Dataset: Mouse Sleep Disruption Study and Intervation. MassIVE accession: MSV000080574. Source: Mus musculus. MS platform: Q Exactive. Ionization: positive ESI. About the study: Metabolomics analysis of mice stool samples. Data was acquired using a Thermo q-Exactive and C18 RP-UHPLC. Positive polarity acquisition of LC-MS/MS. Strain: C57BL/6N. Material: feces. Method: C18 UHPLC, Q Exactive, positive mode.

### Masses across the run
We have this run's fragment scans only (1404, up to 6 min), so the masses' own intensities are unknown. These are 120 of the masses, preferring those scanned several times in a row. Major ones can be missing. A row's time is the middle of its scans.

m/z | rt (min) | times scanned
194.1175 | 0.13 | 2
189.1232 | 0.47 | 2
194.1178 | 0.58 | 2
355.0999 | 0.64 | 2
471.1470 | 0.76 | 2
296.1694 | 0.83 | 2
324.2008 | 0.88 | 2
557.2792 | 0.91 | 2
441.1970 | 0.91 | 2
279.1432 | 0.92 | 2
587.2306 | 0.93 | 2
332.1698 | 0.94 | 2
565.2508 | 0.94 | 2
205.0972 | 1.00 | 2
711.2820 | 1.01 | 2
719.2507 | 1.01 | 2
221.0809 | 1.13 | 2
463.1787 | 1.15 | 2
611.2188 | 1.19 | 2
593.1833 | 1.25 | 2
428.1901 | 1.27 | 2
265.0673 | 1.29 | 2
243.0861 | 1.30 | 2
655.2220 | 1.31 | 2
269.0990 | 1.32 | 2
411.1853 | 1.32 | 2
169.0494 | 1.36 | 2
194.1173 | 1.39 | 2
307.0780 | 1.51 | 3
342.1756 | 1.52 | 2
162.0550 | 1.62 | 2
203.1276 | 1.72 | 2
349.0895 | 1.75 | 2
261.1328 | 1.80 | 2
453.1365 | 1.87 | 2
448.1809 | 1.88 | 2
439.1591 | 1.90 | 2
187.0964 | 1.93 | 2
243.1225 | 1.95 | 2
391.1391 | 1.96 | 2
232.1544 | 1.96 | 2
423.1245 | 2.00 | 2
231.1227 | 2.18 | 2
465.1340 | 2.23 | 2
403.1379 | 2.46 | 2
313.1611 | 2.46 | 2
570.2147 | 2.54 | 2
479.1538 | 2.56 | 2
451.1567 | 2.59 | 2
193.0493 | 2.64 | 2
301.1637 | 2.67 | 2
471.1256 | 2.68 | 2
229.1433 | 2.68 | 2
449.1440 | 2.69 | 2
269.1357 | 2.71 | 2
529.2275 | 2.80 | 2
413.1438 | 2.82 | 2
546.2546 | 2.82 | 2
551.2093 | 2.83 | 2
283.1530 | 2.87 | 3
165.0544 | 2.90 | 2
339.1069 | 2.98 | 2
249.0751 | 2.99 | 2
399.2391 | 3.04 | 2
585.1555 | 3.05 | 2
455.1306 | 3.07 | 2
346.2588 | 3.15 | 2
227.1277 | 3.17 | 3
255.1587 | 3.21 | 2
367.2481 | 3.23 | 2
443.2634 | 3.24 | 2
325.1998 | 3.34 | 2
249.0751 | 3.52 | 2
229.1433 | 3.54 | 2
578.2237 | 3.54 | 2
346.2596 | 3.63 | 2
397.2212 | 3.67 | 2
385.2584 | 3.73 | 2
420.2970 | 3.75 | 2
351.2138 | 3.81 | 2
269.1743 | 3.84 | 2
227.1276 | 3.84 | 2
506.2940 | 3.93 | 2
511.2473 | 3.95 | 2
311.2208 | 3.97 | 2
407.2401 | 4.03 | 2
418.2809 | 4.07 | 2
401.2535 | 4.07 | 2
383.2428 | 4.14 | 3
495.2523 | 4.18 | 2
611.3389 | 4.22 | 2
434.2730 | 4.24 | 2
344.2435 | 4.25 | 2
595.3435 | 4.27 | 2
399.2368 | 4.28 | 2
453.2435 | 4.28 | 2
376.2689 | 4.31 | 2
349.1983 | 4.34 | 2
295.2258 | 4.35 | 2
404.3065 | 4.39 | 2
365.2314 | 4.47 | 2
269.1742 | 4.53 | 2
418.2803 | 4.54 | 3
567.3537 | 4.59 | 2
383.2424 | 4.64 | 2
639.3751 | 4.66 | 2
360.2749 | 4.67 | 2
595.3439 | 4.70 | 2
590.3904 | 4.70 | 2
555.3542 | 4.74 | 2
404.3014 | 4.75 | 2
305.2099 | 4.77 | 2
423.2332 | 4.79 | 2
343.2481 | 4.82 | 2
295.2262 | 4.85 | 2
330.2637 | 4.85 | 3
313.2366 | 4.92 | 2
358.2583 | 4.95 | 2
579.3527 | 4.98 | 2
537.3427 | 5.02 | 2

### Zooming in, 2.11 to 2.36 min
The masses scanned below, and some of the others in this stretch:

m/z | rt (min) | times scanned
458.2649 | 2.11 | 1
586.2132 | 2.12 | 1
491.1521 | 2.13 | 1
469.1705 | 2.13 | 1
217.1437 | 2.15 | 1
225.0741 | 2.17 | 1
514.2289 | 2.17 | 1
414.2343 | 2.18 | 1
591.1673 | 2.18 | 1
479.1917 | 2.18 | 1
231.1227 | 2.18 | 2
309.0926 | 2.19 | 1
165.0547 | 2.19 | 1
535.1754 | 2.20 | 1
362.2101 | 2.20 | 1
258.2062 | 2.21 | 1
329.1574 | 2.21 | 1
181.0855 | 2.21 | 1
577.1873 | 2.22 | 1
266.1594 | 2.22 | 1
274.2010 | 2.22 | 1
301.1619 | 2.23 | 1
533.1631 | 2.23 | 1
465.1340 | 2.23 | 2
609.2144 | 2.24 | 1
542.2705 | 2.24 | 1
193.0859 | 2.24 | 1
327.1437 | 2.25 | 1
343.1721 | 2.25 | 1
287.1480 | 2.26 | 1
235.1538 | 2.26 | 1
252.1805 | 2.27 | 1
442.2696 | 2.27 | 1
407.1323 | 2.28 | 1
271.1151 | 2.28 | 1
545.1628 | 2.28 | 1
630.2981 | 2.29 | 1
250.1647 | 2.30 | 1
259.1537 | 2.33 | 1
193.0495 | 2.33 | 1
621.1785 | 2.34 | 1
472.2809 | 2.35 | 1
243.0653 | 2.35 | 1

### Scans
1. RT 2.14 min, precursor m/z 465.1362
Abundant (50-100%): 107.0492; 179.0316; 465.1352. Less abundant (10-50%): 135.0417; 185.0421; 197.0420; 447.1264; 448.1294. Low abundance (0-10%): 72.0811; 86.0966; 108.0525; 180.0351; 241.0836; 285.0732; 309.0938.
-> Ion formula probably C20H26NaO11+.
Assigned peaks: 107.0492 = C7H7O+ | 135.0417 = C6H8NaO2+ | 179.0316 = C7H8NaO4+ | 185.0421 = C6H10NaO5+ | 197.0420 = C7H10NaO5+ | 241.0836 = C13H14NaO3+ | 285.0732 = C14H14NaO5+ | 309.0938 = C13H18NaO7+ | 447.1264 = C20H24NaO10+ (loss of H2O) | 465.1352 = C20H26NaO11+ precursor

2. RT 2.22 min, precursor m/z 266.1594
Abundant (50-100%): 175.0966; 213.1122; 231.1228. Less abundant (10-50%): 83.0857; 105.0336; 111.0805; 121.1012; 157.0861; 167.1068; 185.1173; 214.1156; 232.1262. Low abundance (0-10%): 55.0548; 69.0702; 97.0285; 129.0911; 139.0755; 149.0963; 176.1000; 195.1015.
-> A weak lead: MG 8:1;O2, C11H20O6, [M+NH4]+.
Assigned peaks: 55.0548 = C4H7+ | 69.0702 = C5H9+ | 83.0857 = C6H11+ | 97.0285 = C5H5O2+ | 105.0336 = C7H5O+ | 111.0805 = C7H11O+ | 121.1012 = C9H13+ | 129.0911 = C7H13O2+ | 139.0755 = C8H11O2+ | 149.0963 = C10H13O+ | 157.0861 = C8H13O3+ | 167.1068 = C10H15O2+ | 175.0966 = C8H15O4+ (loss of C3H9NO2) | 185.1173 = C10H17O3+ | 195.1015 = C11H15O3+ | 213.1122 = C11H17O4+ (loss of 2 H2O + NH3) | 231.1228 = C11H19O5+ (loss of H2O + NH3)

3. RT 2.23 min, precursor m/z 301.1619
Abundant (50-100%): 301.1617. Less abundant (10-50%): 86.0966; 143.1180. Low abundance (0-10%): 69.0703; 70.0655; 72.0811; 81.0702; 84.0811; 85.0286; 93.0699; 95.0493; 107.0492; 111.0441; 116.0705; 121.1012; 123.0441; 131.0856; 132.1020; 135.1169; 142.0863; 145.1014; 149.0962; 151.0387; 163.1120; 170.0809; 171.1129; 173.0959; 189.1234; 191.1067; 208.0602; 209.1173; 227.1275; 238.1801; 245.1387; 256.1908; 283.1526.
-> Candidate ion formulas, none certain: C11H21N6O4+ 0.17. Low-mass fragments fit 163.1120 C11H15O+, 149.0962 C10H13O+, 145.1014 C11H13+, 143.1180 C7H15N2O+, 142.0863 C7H12NO2+, 135.1169 C10H15+, 132.1020 C6H14NO2+, 131.0856 C10H11+, 121.1012 C9H13+, 116.0705 C5H10NO2+, 95.0493 C6H7O+, 93.0699 C7H9+, 86.0966 C5H12N+, 84.0811 C5H10N+, 81.0702 C6H9+, 72.0811 C4H10N+, 70.0655 C4H8N+, 69.0703 C5H9+.

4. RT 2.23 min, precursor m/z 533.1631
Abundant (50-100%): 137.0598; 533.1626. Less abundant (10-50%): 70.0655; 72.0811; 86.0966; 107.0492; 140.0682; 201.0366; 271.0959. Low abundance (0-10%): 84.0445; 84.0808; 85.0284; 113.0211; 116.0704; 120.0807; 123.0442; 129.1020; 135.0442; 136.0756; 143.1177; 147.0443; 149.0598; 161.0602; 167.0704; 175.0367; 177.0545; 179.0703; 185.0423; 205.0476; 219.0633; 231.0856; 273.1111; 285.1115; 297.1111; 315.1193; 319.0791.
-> Low-mass fragments fit 123.0442 C7H7O2+, 120.0807 C8H10N+, 116.0704 C5H10NO2+, 107.0492 C7H7O+, 86.0966 C5H12N+, 85.0284 C4H5O2+, 84.0808 C5H10N+, 84.0445 C4H6NO+, 72.0811 C4H10N+, 70.0655 C4H8N+.

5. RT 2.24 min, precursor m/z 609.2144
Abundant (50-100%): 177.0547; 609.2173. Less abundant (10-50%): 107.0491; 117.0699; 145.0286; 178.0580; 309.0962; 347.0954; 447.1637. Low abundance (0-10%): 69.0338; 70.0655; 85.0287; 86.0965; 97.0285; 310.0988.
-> Candidate ion formulas, none certain: C24H37N2O16+ 0.20. Losses from the precursor: C6H10O5 to 447.1637. Low-mass fragments fit 117.0699 C9H9+, 97.0285 C5H5O2+, 86.0965 C5H12N+, 85.0287 C4H5O2+.

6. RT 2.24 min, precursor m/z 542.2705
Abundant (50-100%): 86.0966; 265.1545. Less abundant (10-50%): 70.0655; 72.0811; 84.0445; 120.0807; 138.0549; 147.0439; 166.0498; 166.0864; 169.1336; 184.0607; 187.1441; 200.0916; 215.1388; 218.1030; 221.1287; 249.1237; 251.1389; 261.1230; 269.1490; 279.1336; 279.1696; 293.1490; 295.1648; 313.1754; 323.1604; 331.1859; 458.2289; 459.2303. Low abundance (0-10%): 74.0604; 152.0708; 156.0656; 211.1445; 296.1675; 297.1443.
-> Ion C25H40N3O10+, likely [M+H]+ of C25H39N3O10; structure open. Class: Carboxylic acids and derivatives.
Assigned peaks: 70.0655 = C4H8N+ | 72.0811 = C4H10N+ | 74.0604 = C3H8NO+ | 84.0445 = C4H6NO+ | 86.0966 = C5H12N+ | 120.0807 = C8H10N+ | 138.0549 = C7H8NO2+ | 147.0439 = C9H7O2+ | 152.0708 = C8H10NO2+ | 156.0656 = C7H10NO3+ | 166.0498 = C8H8NO3+ | 166.0864 = C9H12NO2+ | 169.1336 = C9H17N2O+ | 184.0607 = C8H10NO4+ | 187.1441 = C9H19N2O2+ | 200.0916 = C9H14NO4+ | 211.1445 = C11H19N2O2+ | 215.1388 = C10H19N2O3+ | 218.1030 = C9H16NO5+ | 221.1287 = C12H17N2O2+ | 249.1237 = C13H17N2O3+ | 251.1389 = C13H19N2O3+ | 261.1230 = C14H17N2O3+ | 265.1545 = C14H21N2O3+ | 269.1490 = C13H21N2O4+ | 279.1336 = C14H19N2O4+ | 279.1696 = C15H23N2O3+ | 293.1490 = C15H21N2O4+ | 295.1648 = C15H23N2O4+ | 297.1443 = C14H21N2O5+ | 313.1754 = C15H25N2O5+ | 323.1604 = C16H23N2O5+ | 331.1859 = C15H27N2O6+ | 458.2289 = C24H32N3O6+
Chance of each structure for C25H39N3O10 [M+H]+: CC(C)CC(NC(=O)C(NCC(=O)C(O)C(O)C(O)CO)C(C)O)C(=O)NC(Cc1ccccc1)C(=O)O (in silico) (0.16) | CCC(C)C(NC(=O)C(NCC(=O)C(O)C(O)C(O)CO)C(C)O)C(=O)NC(Cc1ccccc1)C(=O)O (in silico) (0.03) | something else (0.81)

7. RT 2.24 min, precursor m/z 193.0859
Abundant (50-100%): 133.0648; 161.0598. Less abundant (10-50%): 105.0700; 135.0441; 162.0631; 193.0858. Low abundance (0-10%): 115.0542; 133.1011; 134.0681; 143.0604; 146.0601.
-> [M+H-H2O]+, C11H14O4, COc1cc(C=CCO)cc(OC)c1O, Sinapyl alcohol [level 2]. (Benzenoids > Phenols).
Assigned peaks: 105.0700 = C8H9+ (loss of C3H4O3) | 115.0542 = C9H7+ (loss of C2H6O3) | 133.0648 = C9H9O+ (loss of C2H4O2) | 135.0441 = C8H7O2+ (loss of C3H6O) | 161.0598 = C10H9O2+ (loss of CH4O) | 193.0858 = C11H13O3+ precursor

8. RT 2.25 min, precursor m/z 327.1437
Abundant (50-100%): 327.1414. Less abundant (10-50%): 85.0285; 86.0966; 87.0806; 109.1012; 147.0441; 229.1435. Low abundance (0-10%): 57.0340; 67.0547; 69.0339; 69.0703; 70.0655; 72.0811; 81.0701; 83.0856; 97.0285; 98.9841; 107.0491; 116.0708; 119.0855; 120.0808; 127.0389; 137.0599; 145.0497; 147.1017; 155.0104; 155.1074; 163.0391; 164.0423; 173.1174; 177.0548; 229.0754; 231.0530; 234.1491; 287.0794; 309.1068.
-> Low-mass fragments fit 155.1074 C9H15O2+, 147.1017 C7H15O3+, 120.0808 C8H10N+, 119.0855 C9H11+, 116.0708 C5H10NO2+, 109.1012 C8H13+, 97.0285 C5H5O2+, 87.0806 C5H11O+, 86.0966 C5H12N+, 85.0285 C4H5O2+, 83.0856 C6H11+, 81.0701 C6H9+, 72.0811 C4H10N+, 70.0655 C4H8N+, 69.0703 C5H9+, 69.0339 C4H5O+, 67.0547 C5H7+, 57.0340 C3H5O+.

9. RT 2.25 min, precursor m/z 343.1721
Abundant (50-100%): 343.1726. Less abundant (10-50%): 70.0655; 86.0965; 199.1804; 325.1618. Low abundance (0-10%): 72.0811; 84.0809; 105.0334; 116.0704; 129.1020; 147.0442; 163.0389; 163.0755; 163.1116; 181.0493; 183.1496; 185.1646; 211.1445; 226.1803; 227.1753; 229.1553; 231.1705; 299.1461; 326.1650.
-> Candidate ion formulas, none certain: C12H27N2O9+ 0.10. Losses from the precursor: H2O to 325.1618. Low-mass fragments fit 116.0704 C5H10NO2+, 86.0965 C5H12N+, 72.0811 C4H10N+, 70.0655 C4H8N+.

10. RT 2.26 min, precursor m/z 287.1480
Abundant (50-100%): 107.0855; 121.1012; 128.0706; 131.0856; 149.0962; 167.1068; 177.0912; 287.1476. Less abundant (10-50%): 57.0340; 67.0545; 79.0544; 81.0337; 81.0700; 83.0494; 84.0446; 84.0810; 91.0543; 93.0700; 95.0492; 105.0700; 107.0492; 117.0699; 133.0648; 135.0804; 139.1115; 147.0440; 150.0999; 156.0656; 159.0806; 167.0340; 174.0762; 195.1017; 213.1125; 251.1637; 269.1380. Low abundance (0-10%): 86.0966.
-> Losses from the precursor: H2O to 269.1380, C6H12O6 to 107.0855. Low-mass fragments fit 149.0962 C10H13O+, 131.0856 C10H11+, 121.1012 C9H13+, 117.0699 C9H9+, 107.0855 C8H11+, 107.0492 C7H7O+, 105.0700 C8H9+, 95.0492 C6H7O+, 93.0700 C7H9+, 91.0543 C7H7+, 86.0966 C5H12N+, 84.0810 C5H10N+, 84.0446 C4H6NO+, 83.0494 C5H7O+, 81.0700 C6H9+, 81.0337 C5H5O+, 79.0544 C6H7+, 67.0545 C5H7+, 57.0340 C3H5O+.

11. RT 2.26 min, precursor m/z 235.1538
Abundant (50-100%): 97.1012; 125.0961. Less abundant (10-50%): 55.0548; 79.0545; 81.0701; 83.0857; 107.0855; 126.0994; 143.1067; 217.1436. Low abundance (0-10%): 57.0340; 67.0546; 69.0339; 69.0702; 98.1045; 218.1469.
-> A weak lead: MG 8:0;O, C11H22O5, [M+H]+.
Assigned peaks: 55.0548 = C4H7+ | 57.0340 = C3H5O+ | 67.0546 = C5H7+ | 69.0339 = C4H5O+ | 69.0702 = C5H9+ | 79.0545 = C6H7+ | 81.0701 = C6H9+ | 83.0857 = C6H11+ | 97.1012 = C7H13+ | 107.0855 = C8H11+ | 125.0961 = C8H13O+ | 143.1067 = C8H15O2+ (loss of C3H8O3) | 217.1436 = C11H21O4+ (loss of H2O)

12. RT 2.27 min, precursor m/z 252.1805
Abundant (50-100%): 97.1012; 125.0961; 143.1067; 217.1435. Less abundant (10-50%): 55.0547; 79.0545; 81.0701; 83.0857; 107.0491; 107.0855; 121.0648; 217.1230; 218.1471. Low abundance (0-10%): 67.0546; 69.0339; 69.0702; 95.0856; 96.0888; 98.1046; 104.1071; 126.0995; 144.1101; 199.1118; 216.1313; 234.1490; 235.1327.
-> Appears at about the same time as scan 11, and the two masses fit one molecule, C11H22O5, as [M+H]+ there and [M+NH4]+ here. So this ion is probably C11H26NO5+.
Assigned peaks: 55.0547 = C4H7+ | 67.0546 = C5H7+ | 69.0339 = C4H5O+ | 69.0702 = C5H9+ | 79.0545 = C6H7+ | 81.0701 = C6H9+ | 83.0857 = C6H11+ | 95.0856 = C7H11+ | 97.1012 = C7H13+ | 107.0491 = C7H7O+ | 107.0855 = C8H11+ | 121.0648 = C8H9O+ | 125.0961 = C8H13O+ | 143.1067 = C8H15O2+ | 217.1435 = C11H21O4+ (loss of H2O + NH3)

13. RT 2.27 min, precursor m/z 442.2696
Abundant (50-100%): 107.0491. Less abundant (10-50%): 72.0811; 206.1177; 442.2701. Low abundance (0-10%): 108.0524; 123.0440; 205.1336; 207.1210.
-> Ion C25H36N3O4+, likely [M+H]+ of C25H35N3O4; structure open. Class: Phenols.
Assigned peaks: 72.0811 = C4H10N+ | 107.0491 = C7H7O+ | 123.0440 = C7H7O2+ | 205.1336 = C12H17N2O+ | 206.1177 = C12H16NO2+ | 442.2701 = C25H36N3O4+ precursor
Chance of each structure for C25H35N3O4 [M+H]+: NCCCCN(CCCNC(=O)CCc1ccc(O)cc1)C(=O)CCc1ccc(O)cc1 (in silico) (0.17) | O=C(CCc1ccc(O)cc1)NCCCCNCCCNC(=O)CCc1ccc(O)cc1 (in silico) (0.03) | something else (0.80)

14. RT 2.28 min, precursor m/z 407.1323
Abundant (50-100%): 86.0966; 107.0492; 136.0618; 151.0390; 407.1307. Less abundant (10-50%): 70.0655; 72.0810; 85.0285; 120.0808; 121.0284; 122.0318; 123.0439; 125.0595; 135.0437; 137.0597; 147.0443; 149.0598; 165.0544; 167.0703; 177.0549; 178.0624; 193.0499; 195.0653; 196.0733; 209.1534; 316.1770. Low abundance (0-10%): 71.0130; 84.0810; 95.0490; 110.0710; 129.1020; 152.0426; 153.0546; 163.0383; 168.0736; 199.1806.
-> Low-mass fragments fit 120.0808 C8H10N+, 110.0710 C5H8N3+, 86.0966 C5H12N+, 85.0285 C4H5O2+, 84.0810 C5H10N+, 72.0810 C4H10N+, 71.0130 C3H3O2+, 70.0655 C4H8N+.

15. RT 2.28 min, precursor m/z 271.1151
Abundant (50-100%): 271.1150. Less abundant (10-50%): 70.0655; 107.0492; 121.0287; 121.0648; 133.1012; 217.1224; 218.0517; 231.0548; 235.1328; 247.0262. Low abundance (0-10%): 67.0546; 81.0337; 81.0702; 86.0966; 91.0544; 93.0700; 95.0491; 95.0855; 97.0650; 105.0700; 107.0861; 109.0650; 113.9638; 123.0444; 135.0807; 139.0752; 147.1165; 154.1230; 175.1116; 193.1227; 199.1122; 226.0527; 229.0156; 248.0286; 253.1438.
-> Elutes with scan 2, and together they fit one molecule, C11H20O6, as [M+NH4]+ there and [M+Na]+ here. From this scan alone: Low-mass fragments fit 147.1165 C11H15+, 135.0807 C9H11O+, 133.1012 C10H13+, 109.0650 C7H9O+, 107.0861 C8H11+, 107.0492 C7H7O+, 105.0700 C8H9+, 97.0650 C6H9O+, 95.0855 C7H11+, 93.0700 C7H9+, 91.0544 C7H7+, 86.0966 C5H12N+, 81.0702 C6H9+, 81.0337 C5H5O+, 70.0655 C4H8N+, 67.0546 C5H7+.

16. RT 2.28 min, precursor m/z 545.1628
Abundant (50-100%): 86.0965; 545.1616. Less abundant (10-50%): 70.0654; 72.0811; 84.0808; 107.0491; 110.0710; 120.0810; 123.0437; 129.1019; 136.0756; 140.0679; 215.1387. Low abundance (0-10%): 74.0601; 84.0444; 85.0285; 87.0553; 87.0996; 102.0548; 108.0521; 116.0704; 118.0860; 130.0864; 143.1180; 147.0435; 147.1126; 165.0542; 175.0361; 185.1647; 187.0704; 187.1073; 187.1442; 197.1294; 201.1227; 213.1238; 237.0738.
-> Low-mass fragments fit 120.0810 C8H10N+, 118.0860 C5H12NO2+, 116.0704 C5H10NO2+, 110.0710 C5H8N3+, 102.0548 C4H8NO2+, 87.0553 C3H7N2O+, 86.0965 C5H12N+, 85.0285 C4H5O2+, 84.0808 C5H10N+, 84.0444 C4H6NO+, 72.0811 C4H10N+, 70.0654 C4H8N+.

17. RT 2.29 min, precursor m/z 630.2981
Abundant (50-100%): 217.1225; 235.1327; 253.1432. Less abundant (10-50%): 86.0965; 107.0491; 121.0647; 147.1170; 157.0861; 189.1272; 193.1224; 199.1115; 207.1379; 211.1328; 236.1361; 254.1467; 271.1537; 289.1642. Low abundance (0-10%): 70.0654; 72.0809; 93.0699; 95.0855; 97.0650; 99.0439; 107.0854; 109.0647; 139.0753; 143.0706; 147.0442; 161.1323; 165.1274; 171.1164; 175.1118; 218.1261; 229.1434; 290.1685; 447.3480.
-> Ion C26H48NO16+, likely [M+NH4]+ of C26H44O16; structure open.
Assigned peaks: 93.0699 = C7H9+ | 95.0855 = C7H11+ | 97.0650 = C6H9O+ | 99.0439 = C5H7O2+ | 107.0491 = C7H7O+ | 107.0854 = C8H11+ | 109.0647 = C7H9O+ | 121.0647 = C8H9O+ | 139.0753 = C8H11O2+ | 143.0706 = C7H11O3+ | 147.0442 = C9H7O2+ | 147.1170 = C11H15+ | 157.0861 = C8H13O3+ | 161.1323 = C12H17+ | 165.1274 = C11H17O+ | 171.1164 = C13H15+ | 175.1118 = C12H15O+ | 189.1272 = C13H17O+ | 193.1224 = C12H17O2+ | 199.1115 = C14H15O+ | 207.1379 = C13H19O2+ | 211.1328 = C12H19O3+ | 217.1225 = C14H17O2+ | 229.1434 = C12H21O4+ | 235.1327 = C14H19O3+ | 253.1432 = C14H21O4+ | 271.1537 = C14H23O5+ | 289.1642 = C14H25O6+
Chance of each structure for C26H44O16 [M+NH4]+: CC(CC=CCC(C)C(CC(=O)O)OC1OC(CO)C(O)C(O)C1O)C(CC(=O)O)OC1OC(CO)C(O)C(O)C1O (0.17) | something else (0.83)

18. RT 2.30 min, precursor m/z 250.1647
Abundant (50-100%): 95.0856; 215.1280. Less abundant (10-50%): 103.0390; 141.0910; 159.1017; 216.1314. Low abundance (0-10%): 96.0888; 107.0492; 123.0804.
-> A weak lead: MG 8:1;O, C11H20O5, [M+NH4]+.
Assigned peaks: 95.0856 = C7H11+ | 103.0390 = C4H7O3+ | 107.0492 = C7H7O+ | 123.0804 = C8H11O+ | 141.0910 = C8H13O2+ | 159.1017 = C8H15O3+ (loss of C3H9NO2) | 215.1280 = C11H19O4+ (loss of H2O + NH3)

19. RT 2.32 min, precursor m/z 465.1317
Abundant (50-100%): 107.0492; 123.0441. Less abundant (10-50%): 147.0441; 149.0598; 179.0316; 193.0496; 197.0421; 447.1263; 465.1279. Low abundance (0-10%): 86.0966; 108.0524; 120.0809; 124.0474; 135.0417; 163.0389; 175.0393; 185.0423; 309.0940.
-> Low-mass fragments fit 120.0809 C8H10N+, 86.0966 C5H12N+.

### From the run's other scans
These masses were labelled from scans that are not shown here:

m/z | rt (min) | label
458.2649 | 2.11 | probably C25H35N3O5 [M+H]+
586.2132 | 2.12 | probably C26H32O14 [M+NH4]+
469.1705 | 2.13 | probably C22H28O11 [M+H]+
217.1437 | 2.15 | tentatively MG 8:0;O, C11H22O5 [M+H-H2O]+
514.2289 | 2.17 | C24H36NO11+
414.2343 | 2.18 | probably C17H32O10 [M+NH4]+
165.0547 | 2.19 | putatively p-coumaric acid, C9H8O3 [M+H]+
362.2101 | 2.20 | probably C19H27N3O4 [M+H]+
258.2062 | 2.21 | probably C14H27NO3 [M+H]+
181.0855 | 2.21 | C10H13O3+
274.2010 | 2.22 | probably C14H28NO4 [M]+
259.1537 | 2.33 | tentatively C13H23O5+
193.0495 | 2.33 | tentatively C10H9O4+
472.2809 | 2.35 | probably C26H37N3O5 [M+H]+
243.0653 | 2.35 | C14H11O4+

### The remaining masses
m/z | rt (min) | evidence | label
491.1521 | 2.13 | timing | probably [M+Na]+ of the molecule that gives 469.1705 (C22H28O11)
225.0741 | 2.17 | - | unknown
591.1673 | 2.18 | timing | probably [M+Na]+ of the molecule that gives 586.2132 (C26H32O14)
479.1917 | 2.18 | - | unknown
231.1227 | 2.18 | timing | probably [M+H-H2O]+ of the molecule that gives 266.1594 (tentatively MG 8:1;O2)
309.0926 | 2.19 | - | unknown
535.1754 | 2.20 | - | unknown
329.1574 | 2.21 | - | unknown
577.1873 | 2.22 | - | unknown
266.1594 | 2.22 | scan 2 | tentatively MG 8:1;O2, C11H20O6 [M+NH4]+
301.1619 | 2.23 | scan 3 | unknown
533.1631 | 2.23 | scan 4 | unknown
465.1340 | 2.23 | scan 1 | tentatively C20H26NaO11+
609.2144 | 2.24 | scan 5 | unknown
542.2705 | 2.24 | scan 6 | probably C25H39N3O10 [M+H]+
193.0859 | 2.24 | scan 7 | putatively Sinapyl alcohol, C11H14O4 [M+H-H2O]+
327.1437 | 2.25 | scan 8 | unknown
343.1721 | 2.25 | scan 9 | unknown
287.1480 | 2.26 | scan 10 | unknown
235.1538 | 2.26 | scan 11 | tentatively MG 8:0;O, C11H22O5 [M+H]+
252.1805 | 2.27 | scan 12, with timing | probably [M+NH4]+ of the molecule that gives 235.1538 (tentatively MG 8:0;O)
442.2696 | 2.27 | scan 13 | probably C25H35N3O4 [M+H]+
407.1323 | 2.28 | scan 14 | unknown
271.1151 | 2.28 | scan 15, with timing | probably [M+Na]+ of the molecule that gives 266.1594 (tentatively MG 8:1;O2)
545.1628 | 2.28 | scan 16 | unknown
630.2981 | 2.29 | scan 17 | probably C26H44O16 [M+NH4]+
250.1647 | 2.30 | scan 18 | tentatively MG 8:1;O, C11H20O5 [M+NH4]+
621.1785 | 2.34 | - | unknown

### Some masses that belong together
- At 2.12 min, 2 masses probably come from one molecule, C26H32O14: 586.2132 [M+NH4]+ and 591.1673 [M+Na]+.
- At 2.13 min, 2 masses probably come from one molecule, C22H28O11: 469.1705 [M+H]+ and 491.1521 [M+Na]+.
- At 2.22 min, 3 masses probably come from one molecule, tentatively MG 8:1;O2 (C11H20O6): 266.1594 [M+NH4]+, 271.1151 [M+Na]+ and 231.1227 [M+H-H2O]+.
- At 2.26 min, 2 masses probably come from one molecule, tentatively MG 8:0;O (C11H22O5): 235.1538 [M+H]+ and 252.1805 [M+NH4]+.